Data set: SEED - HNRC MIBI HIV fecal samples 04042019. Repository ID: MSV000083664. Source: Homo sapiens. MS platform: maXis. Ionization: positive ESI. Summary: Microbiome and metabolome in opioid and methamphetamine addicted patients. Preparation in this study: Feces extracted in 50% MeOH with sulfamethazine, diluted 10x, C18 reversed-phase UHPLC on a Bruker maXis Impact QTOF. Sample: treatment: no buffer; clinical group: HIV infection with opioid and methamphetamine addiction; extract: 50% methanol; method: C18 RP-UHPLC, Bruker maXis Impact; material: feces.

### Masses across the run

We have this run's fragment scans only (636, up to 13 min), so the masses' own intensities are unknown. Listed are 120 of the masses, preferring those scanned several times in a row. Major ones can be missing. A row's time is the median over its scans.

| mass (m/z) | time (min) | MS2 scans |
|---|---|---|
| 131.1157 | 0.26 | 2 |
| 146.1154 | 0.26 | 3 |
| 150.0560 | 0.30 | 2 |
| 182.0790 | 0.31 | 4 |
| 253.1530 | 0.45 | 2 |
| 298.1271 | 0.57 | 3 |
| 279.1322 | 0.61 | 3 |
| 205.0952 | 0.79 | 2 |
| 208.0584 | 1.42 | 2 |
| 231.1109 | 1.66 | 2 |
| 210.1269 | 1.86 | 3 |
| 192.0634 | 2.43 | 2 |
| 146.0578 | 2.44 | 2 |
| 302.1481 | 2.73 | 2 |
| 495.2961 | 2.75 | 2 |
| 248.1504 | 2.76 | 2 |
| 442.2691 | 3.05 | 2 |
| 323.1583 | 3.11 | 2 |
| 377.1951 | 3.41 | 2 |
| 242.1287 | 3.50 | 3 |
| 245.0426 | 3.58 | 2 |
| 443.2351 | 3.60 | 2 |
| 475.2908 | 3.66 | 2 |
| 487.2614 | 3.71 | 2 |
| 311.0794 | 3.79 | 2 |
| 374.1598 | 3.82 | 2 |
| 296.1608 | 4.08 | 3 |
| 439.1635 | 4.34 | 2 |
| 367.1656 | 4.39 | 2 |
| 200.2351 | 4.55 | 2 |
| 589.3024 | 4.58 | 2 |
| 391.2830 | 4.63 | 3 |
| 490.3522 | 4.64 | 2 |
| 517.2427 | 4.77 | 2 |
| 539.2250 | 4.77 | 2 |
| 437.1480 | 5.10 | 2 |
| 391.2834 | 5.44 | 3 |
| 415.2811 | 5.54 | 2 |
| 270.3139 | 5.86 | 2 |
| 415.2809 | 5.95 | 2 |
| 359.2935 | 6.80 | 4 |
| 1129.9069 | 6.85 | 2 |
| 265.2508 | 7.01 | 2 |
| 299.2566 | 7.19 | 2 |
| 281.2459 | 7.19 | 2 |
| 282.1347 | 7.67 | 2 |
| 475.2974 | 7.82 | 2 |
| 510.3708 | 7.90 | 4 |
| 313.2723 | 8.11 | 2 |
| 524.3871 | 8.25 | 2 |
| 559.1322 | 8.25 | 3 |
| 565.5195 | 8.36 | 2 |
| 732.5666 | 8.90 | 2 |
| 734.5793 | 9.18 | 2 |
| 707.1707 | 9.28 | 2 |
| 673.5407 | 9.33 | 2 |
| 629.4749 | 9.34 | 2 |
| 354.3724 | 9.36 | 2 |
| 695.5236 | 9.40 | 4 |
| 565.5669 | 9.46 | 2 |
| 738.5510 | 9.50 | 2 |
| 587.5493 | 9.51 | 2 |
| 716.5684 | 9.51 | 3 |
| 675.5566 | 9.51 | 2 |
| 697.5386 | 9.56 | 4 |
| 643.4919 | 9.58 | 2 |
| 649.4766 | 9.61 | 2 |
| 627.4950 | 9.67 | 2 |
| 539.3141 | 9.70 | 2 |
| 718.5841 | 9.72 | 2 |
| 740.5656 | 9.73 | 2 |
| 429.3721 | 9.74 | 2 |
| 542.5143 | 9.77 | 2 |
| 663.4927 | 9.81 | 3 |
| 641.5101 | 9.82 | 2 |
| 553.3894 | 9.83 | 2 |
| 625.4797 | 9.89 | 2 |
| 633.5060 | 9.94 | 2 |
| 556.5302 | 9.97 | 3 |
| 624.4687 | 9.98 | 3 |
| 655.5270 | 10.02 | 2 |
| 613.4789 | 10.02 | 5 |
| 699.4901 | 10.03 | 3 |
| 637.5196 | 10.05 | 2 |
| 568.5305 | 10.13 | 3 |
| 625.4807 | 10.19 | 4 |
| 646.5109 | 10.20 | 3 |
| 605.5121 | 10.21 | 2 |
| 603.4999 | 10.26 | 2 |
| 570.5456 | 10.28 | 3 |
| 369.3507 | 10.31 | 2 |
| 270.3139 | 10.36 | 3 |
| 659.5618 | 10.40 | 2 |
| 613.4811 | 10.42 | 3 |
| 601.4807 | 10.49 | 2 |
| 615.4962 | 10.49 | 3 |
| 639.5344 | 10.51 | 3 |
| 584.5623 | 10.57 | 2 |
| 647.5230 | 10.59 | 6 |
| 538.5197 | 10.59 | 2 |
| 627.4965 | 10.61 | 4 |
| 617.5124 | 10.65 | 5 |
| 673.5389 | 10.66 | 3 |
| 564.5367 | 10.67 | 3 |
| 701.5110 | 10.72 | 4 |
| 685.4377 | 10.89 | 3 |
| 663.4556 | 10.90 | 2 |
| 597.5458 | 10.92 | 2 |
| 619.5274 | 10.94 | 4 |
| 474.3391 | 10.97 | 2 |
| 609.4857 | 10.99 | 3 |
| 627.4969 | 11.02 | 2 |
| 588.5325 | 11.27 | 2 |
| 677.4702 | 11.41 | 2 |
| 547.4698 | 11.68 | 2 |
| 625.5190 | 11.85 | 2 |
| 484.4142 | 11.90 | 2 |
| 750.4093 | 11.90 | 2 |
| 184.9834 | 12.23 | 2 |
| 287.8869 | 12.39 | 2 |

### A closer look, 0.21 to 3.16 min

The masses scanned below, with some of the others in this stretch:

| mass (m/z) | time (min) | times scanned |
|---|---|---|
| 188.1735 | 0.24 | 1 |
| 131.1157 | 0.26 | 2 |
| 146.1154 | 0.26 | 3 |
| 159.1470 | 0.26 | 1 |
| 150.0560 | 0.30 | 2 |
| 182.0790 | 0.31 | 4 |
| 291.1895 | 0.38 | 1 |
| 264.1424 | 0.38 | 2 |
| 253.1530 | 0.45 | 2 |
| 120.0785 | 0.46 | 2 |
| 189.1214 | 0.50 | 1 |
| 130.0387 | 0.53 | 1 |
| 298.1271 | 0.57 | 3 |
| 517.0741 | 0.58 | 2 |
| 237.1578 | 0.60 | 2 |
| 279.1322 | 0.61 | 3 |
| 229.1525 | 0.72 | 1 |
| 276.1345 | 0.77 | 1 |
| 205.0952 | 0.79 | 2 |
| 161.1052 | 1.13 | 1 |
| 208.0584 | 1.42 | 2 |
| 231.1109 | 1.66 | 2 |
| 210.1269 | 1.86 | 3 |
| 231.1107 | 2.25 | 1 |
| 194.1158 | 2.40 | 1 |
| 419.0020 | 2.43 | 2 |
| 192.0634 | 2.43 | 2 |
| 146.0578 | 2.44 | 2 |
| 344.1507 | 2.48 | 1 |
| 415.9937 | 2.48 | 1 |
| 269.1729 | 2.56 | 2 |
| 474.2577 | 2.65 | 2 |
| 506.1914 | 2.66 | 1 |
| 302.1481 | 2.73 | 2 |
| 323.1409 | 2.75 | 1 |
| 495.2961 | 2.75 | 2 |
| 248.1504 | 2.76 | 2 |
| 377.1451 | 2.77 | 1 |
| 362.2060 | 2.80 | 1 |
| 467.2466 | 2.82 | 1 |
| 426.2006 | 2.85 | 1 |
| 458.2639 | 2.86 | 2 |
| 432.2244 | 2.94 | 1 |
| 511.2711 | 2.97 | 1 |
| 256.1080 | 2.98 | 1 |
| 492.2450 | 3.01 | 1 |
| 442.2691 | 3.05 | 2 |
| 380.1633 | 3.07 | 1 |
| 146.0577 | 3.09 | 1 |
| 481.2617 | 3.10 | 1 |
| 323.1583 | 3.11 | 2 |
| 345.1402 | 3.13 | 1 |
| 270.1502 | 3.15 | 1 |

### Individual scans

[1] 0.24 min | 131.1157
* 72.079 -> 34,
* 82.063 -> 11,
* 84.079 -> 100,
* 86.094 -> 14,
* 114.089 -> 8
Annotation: Losses from the precursor: CH3NO to 86.094. Low-mass fragments fit 86.094 C5H12N+, 84.079 C5H10N+, 72.079 C4H10N+.

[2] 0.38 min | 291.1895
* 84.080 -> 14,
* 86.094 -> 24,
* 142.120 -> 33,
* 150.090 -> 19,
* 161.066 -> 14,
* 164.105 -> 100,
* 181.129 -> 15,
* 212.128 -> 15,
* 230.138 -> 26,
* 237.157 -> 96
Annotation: Losses from the precursor: 3 H2O to 237.157. Low-mass fragments fit 84.080 C5H10N+. Tentative formulas, best first: C13H27N2O5+, score 0.38.

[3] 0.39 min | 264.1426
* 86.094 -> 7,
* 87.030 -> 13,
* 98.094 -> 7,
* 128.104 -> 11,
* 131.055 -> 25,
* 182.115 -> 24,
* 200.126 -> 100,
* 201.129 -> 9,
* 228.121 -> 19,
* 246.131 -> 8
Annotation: Peaks explained: 246.131 C11H20NO5+, 228.121 C11H18NO4+, 200.126 C10H18NO3+, 182.115 C10H16NO2+, 128.104 C7H14NO+, 98.094 C6H12N+. C11H22NO6+; most likely C11H21NO6 as [M+H]+. No structure assigned.
Chance of each structure for C11H21NO6 [M+H]+: CC(C)CC(NCC(=O)C(O)C(O)CO)C(=O)O 0.19 | CC(C)CC(NCC1(O)OCC(O)C1O)C(=O)O (in silico) 0.16 | something else 0.65

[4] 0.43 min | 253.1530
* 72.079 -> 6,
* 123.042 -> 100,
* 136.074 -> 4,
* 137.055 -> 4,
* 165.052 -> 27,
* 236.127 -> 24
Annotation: Likely N-(4-aminobutyl)-3-(3,4-dihydroxyphenyl)propanimidic acid, NCCCCNC(=O)CCc1ccc(O)c(O)c1 (C13H20N2O3, [M+H]+).
Chance of each structure for C13H20N2O3 [M+H]+: N-(4-aminobutyl)-3-(3,4-dihydroxyphenyl)propanimidic acid, NCCCCNC(=O)CCc1ccc(O)c(O)c1 0.71 | something else 0.29

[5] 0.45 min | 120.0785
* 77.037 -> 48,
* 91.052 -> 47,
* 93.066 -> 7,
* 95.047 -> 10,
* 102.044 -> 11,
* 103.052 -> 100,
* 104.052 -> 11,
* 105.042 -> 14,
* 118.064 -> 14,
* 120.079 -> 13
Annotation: Losses from the precursor: NH3 to 103.052. Tentative formulas, best first: C6H11NNa+, score 0.10.

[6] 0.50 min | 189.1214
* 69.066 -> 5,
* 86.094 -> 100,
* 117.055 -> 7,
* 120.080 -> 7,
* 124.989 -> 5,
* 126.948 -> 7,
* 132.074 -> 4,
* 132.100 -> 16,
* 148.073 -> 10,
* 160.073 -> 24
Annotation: Fragments: 132.100 C6H14NO2+, 117.055 C5H9O3+, 86.094 C5H12N+. C8H17N2O3+; most likely C8H16N2O3 as [M+H]+. No structure assigned.

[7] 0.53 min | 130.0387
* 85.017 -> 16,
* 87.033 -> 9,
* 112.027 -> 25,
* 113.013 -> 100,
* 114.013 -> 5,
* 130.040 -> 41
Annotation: Losses from the precursor: H2O to 112.027, CH3NO to 85.017. Tentative formulas, best first: C7H4N3+, score 0.17.

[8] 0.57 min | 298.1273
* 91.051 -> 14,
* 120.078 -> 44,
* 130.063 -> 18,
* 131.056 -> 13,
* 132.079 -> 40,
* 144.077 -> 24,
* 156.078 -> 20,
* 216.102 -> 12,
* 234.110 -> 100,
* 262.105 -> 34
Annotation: C14H20NO6+; most likely C14H19NO6 as [M+H]+. No structure assigned.
Chance of each structure for C14H19NO6 [M+H]+: O=C(O)C(Cc1ccccc1)NCC1(O)OCC(O)C1O 0.28 | O=CC(NC(Cc1ccccc1)C(=O)O)C(O)C(O)CO (in silico) 0.05 | O=C(O)C(Cc1ccccc1)N=CC(O)C(O)C(O)CO (in silico) 0.03 | something else 0.64

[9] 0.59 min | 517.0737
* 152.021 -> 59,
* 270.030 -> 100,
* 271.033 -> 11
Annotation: Best ion formula, uncertain: C16H20F2N6NaO6S2+.

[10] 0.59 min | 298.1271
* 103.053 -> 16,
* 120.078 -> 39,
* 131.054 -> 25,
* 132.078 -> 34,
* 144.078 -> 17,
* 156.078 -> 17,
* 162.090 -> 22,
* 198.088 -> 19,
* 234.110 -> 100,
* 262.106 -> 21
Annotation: C14H20NO6+; most likely C14H19NO6 as [M+H]+. No structure assigned. Class: Carboxylic acids and derivatives.
Chance of each structure for C14H19NO6 [M+H]+: O=C(O)C(Cc1ccccc1)NCC1(O)OCC(O)C1O 0.28 | O=CC(NC(Cc1ccccc1)C(=O)O)C(O)C(O)CO (in silico) 0.05 | O=C(O)C(Cc1ccccc1)N=CC(O)C(O)C(O)CO (in silico) 0.03 | something else 0.64

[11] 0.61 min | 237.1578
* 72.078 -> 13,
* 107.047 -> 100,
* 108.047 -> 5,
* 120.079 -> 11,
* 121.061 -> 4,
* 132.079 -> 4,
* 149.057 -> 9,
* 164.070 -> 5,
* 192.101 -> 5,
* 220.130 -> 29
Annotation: Losses from the precursor: NH3 to 220.130. Likely N-(4-aminobutyl)-3-(4-hydroxyphenyl)propanimidic acid, NCCCCNC(=O)CCc1ccc(O)cc1 (C13H20N2O2, [M+H]+).
Chance of each structure for C13H20N2O2 [M+H]+: N-(4-aminobutyl)-3-(4-hydroxyphenyl)propanimidic acid, NCCCCNC(=O)CCc1ccc(O)cc1 0.72 | something else 0.28

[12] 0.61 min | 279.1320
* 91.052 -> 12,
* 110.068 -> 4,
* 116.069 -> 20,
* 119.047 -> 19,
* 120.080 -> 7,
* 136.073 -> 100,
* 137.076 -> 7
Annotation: Formula C14H18N2O4, ion [M+H]+. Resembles tyrosyl-proline (NC(Cc1ccc(O)cc1)C(=O)N1CCCC1C(=O)O) but not peak for peak; possibly an isomer.

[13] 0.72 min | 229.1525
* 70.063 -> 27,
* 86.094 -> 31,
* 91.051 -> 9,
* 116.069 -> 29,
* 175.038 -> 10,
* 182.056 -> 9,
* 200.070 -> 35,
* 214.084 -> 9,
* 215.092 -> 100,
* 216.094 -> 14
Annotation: Ion formula C11H21N2O3+; adduct and structure open. This scan alone may not settle the call. Some main peaks are unassigned, so the spectrum may be mixed.

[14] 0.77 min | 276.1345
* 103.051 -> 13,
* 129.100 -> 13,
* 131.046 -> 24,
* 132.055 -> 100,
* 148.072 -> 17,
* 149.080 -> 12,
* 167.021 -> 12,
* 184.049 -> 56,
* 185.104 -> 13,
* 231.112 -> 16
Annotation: Probably not a sample metabolite as such: calcium adduct ion, CaC10H24N2O4+.

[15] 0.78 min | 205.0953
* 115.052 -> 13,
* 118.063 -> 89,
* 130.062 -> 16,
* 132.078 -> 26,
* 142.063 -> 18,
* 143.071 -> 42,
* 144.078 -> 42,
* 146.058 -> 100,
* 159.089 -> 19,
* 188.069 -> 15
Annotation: Peaks explained: 146.058 C9H8NO+, 144.078 C10H10N+, 132.078 C9H10N+, 118.063 C8H8N+. Tryptophan, C11H12N2O2, [M+H]+, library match (level 2). SMILES NC(Cc1c[nH]c2ccccc12)C(=O)O

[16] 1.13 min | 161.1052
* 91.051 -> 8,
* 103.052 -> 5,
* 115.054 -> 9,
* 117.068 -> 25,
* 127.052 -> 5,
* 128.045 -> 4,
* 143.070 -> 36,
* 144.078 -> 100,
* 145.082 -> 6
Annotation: Losses from the precursor: NH3 to 144.078. Tentative formulas, best first: C10H13N2+, score 0.97. If right, neutral C10H12N2, [M+H]+.

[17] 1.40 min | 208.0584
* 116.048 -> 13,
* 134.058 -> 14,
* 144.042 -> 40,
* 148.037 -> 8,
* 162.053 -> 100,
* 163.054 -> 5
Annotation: C10H10NO4+; most likely C10H9NO4 as [M+H]+. No structure assigned.
Chance of each structure for C10H9NO4 [M+H]+: 2-(7-hydroxy-2-oxo-1,3-dihydroindol-3-yl)acetic acid, O=C(O)CC1C(=O)Nc2c(O)cccc21 0.14 | 2-(6-hydroxy-2-oxo-1,3-dihydroindol-3-yl)acetic acid, O=C(O)CC1C(=O)Nc2cc(O)ccc21 0.05 | 2-(5-hydroxy-2-oxo-1,3-dihydroindol-3-yl)acetic acid, O=C(O)CC1C(=O)Nc2ccc(O)cc21 (in silico) 0.03 | something else 0.78

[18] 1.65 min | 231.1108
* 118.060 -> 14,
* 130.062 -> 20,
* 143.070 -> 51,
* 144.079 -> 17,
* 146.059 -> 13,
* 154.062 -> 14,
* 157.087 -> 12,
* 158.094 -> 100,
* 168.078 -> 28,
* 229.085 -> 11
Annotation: C13H14N2O2, seen as [M+H]+. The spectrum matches Tetrahydroharman-3-carboxylic acid, CC1NC(C(=O)O)Cc2c1[nH]c1ccccc21 (MSI level 2).

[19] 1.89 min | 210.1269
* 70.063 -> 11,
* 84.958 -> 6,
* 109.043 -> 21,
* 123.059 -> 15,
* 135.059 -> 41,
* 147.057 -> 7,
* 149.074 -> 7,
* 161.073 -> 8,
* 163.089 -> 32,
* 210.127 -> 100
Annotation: Tentatively [(3S,4R)-4-(4-fluorophenyl)piperidin-3-yl]methanol, OCC1CNCCC1c1ccc(F)cc1 (C12H16FNO, [M+H]+).
Chance of each structure for C12H16FNO [M+H]+: [(3S,4R)-4-(4-fluorophenyl)piperidin-3-yl]methanol, OCC1CNCCC1c1ccc(F)cc1 0.56 | something else 0.44

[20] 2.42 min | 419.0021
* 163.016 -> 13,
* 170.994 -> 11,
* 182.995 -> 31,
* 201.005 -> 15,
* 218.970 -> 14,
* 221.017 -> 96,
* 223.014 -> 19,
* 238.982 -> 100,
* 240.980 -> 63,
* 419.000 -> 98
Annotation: Tentative: Sucralose (C12H19Cl3O8, [M+Na]+), OCC1OC(OC2(CCl)OC(CCl)C(O)C2O)C(O)C(O)C1Cl, or a close isomer.

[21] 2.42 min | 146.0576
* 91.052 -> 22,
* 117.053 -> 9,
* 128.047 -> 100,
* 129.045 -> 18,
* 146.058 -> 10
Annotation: Fragment formulas: 128.047 C9H6N+, 91.052 C7H7+. Ion formula C9H8NO+; adduct and structure open.

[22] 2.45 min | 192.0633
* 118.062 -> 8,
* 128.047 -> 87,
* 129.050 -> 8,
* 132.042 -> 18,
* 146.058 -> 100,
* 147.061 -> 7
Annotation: Losses from the precursor: CH2O2 to 146.058, C2H4O2 to 132.042, CH2O2 + H2O to 128.047. Fragments: 146.058 C9H8NO+, 132.042 C8H6NO+, 128.047 C9H6N+. Likely (2-oxo-2,3-dihydro-1H-indol-3-yl)acetic acid, O=C(O)CC1C(O)=Nc2ccccc21 (C10H9NO3, [M+H]+). Class: Indoles and derivatives.
Chance of each structure for C10H9NO3 [M+H]+: (2-oxo-2,3-dihydro-1H-indol-3-yl)acetic acid, O=C(O)CC1C(O)=Nc2ccccc21 0.88 | something else 0.12

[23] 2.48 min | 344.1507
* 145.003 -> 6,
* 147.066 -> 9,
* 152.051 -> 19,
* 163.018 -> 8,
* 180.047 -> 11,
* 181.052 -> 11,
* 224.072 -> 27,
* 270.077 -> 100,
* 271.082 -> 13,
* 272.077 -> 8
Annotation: Fragment formulas: 270.077 C12H16NO4S+, 224.072 C11H14NO2S+, 180.047 C9H10NOS+, 152.051 C8H10NS+. Best ion formula, uncertain: C16H26NO5S+.

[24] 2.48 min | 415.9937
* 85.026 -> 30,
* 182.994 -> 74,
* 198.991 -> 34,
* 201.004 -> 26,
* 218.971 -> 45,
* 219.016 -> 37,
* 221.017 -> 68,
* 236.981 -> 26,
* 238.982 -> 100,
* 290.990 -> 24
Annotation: Likely metal adduct ion.

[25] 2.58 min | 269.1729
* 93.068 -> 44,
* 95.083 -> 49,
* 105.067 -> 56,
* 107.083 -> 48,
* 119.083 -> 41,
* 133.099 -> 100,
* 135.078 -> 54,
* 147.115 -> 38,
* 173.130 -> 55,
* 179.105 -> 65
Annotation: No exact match. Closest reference: artemisinin, CC1CCC2C(C)C(=O)OC3OC4(C)CCC1C32OO4 ([M+H]+ 283.1540), shifted by -13.9793 (+H2 -O). Likely C15H24O4, observed as [M+H]+. Treat the relationship as a lead only.

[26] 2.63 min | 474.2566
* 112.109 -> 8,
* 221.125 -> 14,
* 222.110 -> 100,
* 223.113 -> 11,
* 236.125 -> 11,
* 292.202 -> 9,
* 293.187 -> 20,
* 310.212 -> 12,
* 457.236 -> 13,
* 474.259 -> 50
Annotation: Assigned ions: 293.187 C21H25O+, 292.202 C21H26N+, 236.125 C13H18NO3+, 222.110 C12H16NO3+, 221.125 C12H17N2O2+, 112.109 C7H14N+. C25H36N3O6+; most likely C25H35N3O6 as [M+H]+. No structure assigned.
Chance of each structure for C25H35N3O6 [M+H]+: Di-dihydrocaffeoyl spermidine, O=C(CCc1ccc(O)c(O)c1)NCCCCNCCCNC(=O)CCc1ccc(O)c(O)c1 0.25 | NCCCCN(CCCNC(=O)CCc1ccc(O)c(O)c1)C(=O)CCc1ccc(O)c(O)c1 0.20 | NCCCN(CCCCNC(=O)CCc1ccc(O)c(O)c1)C(=O)CCc1ccc(O)c(O)c1 0.17 | something else 0.38

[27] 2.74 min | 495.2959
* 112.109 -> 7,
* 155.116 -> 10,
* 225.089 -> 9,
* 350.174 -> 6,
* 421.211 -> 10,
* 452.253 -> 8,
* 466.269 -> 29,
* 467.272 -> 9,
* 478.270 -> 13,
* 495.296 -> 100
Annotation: Fragment formulas: 466.269 C27H36N3O4+, 421.211 C25H29N2O4+, 155.116 C8H15N2O+. C28H39N4O4+; most likely C28H38N4O4 as [M+H]+. No structure assigned.
Chance of each structure for C28H38N4O4 [M+H]+: O=C1CC2NCCCNCCCCN(CCCN1)C(=O)CCc1ccc(O)c(c1)Oc1ccc2cc1 (in silico) 0.17 | something else 0.83

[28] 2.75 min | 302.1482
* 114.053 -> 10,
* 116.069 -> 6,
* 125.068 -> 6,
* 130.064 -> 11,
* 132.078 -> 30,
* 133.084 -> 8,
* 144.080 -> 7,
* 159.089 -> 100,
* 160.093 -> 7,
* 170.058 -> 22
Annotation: [M+H]+ of C16H19N3O3; probably trp-pro, NC(Cc1c[nH]c2ccccc12)C(=O)N1CCCC1C(=O)O or a near isomer. Class: Carboxylic acids and derivatives.

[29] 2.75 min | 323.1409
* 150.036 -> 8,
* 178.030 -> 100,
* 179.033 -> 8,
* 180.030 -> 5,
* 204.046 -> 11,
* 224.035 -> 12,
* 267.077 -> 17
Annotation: Losses from the precursor: C4H8 to 267.077. Fragments: 267.077 C12H15N2O3S+, 178.030 C9H8NOS+. C16H23N2O3S+; most likely C16H22N2O3S as [M+H]+. No structure assigned.

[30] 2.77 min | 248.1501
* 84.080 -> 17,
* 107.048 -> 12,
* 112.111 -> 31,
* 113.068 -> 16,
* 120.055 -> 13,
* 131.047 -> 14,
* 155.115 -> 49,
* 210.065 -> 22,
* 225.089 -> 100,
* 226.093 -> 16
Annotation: Low-mass fragments fit 112.111 C7H14N+, 84.080 C5H10N+.

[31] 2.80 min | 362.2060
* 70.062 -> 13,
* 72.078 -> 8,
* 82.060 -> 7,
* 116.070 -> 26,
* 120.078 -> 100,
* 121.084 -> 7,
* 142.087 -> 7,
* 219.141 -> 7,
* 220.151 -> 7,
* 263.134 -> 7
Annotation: Tentatively Phe-Val-Pro, CC(C)C(NC(=O)C(N)Cc1ccccc1)C(=O)N1CCCC1C(=O)O or a related isomer (C19H27N3O4, [M+H]+).

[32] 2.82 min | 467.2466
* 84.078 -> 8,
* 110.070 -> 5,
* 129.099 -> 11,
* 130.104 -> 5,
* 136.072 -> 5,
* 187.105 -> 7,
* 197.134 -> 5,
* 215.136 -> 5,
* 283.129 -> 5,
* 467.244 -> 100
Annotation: C22H35N4O7+; most likely C22H34N4O7 as [M+H]+. No structure assigned. This scan alone may not settle the call.
Chance of each structure for C22H34N4O7 [M+H]+: CC(C)CC(NC(=O)C(NC(=O)C(N)Cc1ccccc1)C(C)O)C(=O)NC(CO)C(=O)O (in silico) 0.13 | CCC(C)C(NC(=O)C(NC(=O)C(N)Cc1ccccc1)C(C)O)C(=O)NC(CO)C(=O)O (in silico) 0.05 | something else 0.82

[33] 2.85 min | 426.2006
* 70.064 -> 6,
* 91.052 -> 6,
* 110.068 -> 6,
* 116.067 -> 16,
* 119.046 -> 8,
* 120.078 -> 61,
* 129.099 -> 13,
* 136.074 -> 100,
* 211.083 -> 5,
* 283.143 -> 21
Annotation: Assigned ions: 211.083 C13H11N2O+, 136.074 C8H10NO+, 120.078 C8H10N+, 91.052 C7H7+, 70.064 C4H8N+. [M+H]+ of C23H27N3O5; probably Phe-Tyr-Pro, NC(Cc1ccccc1)C(=O)NC(Cc1ccc(O)cc1)C(=O)N1CCCC1C(=O)O or a near isomer. Class: Carboxylic acids and derivatives.

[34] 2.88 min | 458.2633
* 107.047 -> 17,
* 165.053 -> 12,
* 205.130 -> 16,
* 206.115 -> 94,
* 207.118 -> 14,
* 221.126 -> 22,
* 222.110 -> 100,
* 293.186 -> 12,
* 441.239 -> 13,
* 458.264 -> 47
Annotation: Assigned ions: 222.110 C12H16NO3+, 206.115 C12H16NO2+. C25H36N3O5+; most likely C25H35N3O5 as [M+H]+. No structure assigned. Class: Phenols.

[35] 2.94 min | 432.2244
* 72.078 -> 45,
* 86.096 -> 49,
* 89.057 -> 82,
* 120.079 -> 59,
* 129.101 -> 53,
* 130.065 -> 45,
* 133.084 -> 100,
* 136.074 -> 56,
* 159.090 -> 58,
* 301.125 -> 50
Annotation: Tentatively CC(C)C(N)C(=O)NC(CCC(N)=O)C(=O)NC(Cc1c[nH]c2ccccc12)C(=O)O or a related isomer (C21H29N5O5, [M+H]+). This scan alone may not settle the call.

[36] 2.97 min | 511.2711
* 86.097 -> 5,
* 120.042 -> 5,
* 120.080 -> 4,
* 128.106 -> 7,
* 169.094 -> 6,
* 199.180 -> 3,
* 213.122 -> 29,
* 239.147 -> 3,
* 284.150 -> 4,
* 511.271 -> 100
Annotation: Low-mass fragments fit 120.080 C8H10N+, 86.097 C5H12N+.

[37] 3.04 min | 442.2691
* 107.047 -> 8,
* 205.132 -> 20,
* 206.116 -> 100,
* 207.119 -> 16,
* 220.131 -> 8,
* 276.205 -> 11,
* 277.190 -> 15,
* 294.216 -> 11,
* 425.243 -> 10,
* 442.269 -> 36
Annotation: C25H36N3O4+; most likely C25H35N3O4 as [M+H]+. No structure assigned. Class: Phenols.
Chance of each structure for C25H35N3O4 [M+H]+: NCCCCN(CCCNC(=O)CCc1ccc(O)cc1)C(=O)CCc1ccc(O)cc1 (in silico) 0.11 | O=C(CCc1ccc(O)cc1)NCCCCNCCCNC(=O)CCc1ccc(O)cc1 (in silico) 0.05 | something else 0.84

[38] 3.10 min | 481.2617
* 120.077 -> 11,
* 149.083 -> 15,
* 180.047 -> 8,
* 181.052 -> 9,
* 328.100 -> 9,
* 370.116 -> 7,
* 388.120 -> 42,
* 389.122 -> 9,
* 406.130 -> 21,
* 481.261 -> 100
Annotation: Ion formula C20H42NaO11+; adduct and structure open. Another ion of the same compound would help confirm this.

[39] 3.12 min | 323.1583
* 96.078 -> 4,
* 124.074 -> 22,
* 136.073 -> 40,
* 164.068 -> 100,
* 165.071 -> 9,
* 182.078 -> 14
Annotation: Assigned product ions: 182.078 C9H12NO3+, 164.068 C9H10NO2+, 136.073 C8H10NO+, 124.074 C7H10NO+. Best ion formula, uncertain: C16H23N2O5+.

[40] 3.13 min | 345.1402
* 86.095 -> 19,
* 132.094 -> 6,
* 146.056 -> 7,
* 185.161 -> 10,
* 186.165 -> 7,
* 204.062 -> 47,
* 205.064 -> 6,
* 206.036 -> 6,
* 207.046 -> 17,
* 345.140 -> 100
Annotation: Best ion formula, uncertain: C18H21N2O5+. This scan alone may not settle the call.

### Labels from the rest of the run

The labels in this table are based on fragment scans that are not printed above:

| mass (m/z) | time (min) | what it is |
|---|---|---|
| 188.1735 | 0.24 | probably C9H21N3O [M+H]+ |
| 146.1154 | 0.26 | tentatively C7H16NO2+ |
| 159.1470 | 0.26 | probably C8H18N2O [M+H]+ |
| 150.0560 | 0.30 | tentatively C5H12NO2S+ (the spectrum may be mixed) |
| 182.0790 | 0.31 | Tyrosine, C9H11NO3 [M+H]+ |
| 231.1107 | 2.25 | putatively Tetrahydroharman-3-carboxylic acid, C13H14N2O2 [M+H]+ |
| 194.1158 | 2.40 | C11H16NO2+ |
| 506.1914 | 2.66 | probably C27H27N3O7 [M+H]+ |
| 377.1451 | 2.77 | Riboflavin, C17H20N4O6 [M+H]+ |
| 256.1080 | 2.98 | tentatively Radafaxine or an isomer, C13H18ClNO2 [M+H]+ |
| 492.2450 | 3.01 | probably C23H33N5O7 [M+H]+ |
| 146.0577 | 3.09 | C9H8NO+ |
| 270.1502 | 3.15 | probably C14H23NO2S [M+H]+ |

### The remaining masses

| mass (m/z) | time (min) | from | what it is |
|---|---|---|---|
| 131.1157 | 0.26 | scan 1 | not assigned |
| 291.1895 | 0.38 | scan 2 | not assigned |
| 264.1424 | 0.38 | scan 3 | probably C11H21NO6 [M+H]+ |
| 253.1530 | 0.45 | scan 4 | likely N-(4-aminobutyl)-3-(3,4-dihydroxyphenyl)propanimidic acid, C13H20N2O3 [M+H]+ |
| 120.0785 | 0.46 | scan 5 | not assigned |
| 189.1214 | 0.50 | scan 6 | probably C8H16N2O3 [M+H]+ |
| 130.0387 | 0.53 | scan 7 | not assigned |
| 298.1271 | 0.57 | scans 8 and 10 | probably C14H19NO6 [M+H]+ |
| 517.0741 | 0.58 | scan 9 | tentatively C16H20F2N6NaO6S2+ |
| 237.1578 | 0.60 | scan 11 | likely N-(4-aminobutyl)-3-(4-hydroxyphenyl)propanimidic acid, C13H20N2O2 [M+H]+ |
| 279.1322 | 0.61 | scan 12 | tentatively tyrosyl-proline or an isomer, C14H18N2O4 [M+H]+ |
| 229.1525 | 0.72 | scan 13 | probably C11H21N2O3+ (the spectrum may be mixed) |
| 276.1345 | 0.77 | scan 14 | probably a calcium adduct ion |
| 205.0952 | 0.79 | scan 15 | putatively Tryptophan, C11H12N2O2 [M+H]+ |
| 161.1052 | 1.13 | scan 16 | not assigned |
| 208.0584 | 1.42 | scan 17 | probably C10H9NO4 [M+H]+ |
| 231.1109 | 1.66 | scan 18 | putatively Tetrahydroharman-3-carboxylic acid, C13H14N2O2 [M+H]+ |
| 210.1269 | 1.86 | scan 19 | tentatively [(3S,4R)-4-(4-fluorophenyl)piperidin-3-yl]methanol, C12H16FNO [M+H]+ |
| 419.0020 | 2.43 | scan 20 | tentatively Sucralose or an isomer, C12H19Cl3O8 [M+Na]+ |
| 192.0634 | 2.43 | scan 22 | likely (2-oxo-2,3-dihydro-1H-indol-3-yl)acetic acid, C10H9NO3 [M+H]+ |
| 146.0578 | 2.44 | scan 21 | C9H8NO+ |
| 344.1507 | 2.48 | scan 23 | tentatively C16H26NO5S+ |
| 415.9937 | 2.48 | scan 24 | probably a metal adduct ion |
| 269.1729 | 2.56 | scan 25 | probably C15H24O4 [M+H]+ |
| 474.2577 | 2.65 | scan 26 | probably C25H35N3O6 [M+H]+ |
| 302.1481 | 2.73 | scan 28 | likely trp-pro or an isomer, C16H19N3O3 [M+H]+ |
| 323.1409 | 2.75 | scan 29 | probably C16H22N2O3S [M+H]+ |
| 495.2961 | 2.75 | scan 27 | probably C28H38N4O4 [M+H]+ |
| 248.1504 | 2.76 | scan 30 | not assigned |
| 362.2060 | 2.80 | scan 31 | tentatively Phe-Val-Pro or an isomer, C19H27N3O4 [M+H]+ |
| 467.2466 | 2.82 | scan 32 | probably C22H34N4O7 [M+H]+ |
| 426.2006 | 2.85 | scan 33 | likely Phe-Tyr-Pro or an isomer, C23H27N3O5 [M+H]+ |
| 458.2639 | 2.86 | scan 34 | probably C25H35N3O5 [M+H]+ |
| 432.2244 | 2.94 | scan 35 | tentatively CC(C)C(N)C(=O)NC(CCC(N)=O)C(=O)NC(Cc1c[nH]c2ccccc12)C(=O)O or an isomer, C21H29N5O5 [M+H]+ |
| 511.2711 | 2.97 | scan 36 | not assigned |
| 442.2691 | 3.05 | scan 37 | probably C25H35N3O4 [M+H]+ |
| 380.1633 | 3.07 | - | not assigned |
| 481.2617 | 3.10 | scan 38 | probably C20H42NaO11+ |
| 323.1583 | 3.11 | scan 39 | tentatively C16H23N2O5+ |
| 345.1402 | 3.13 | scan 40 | tentatively C18H21N2O5+ |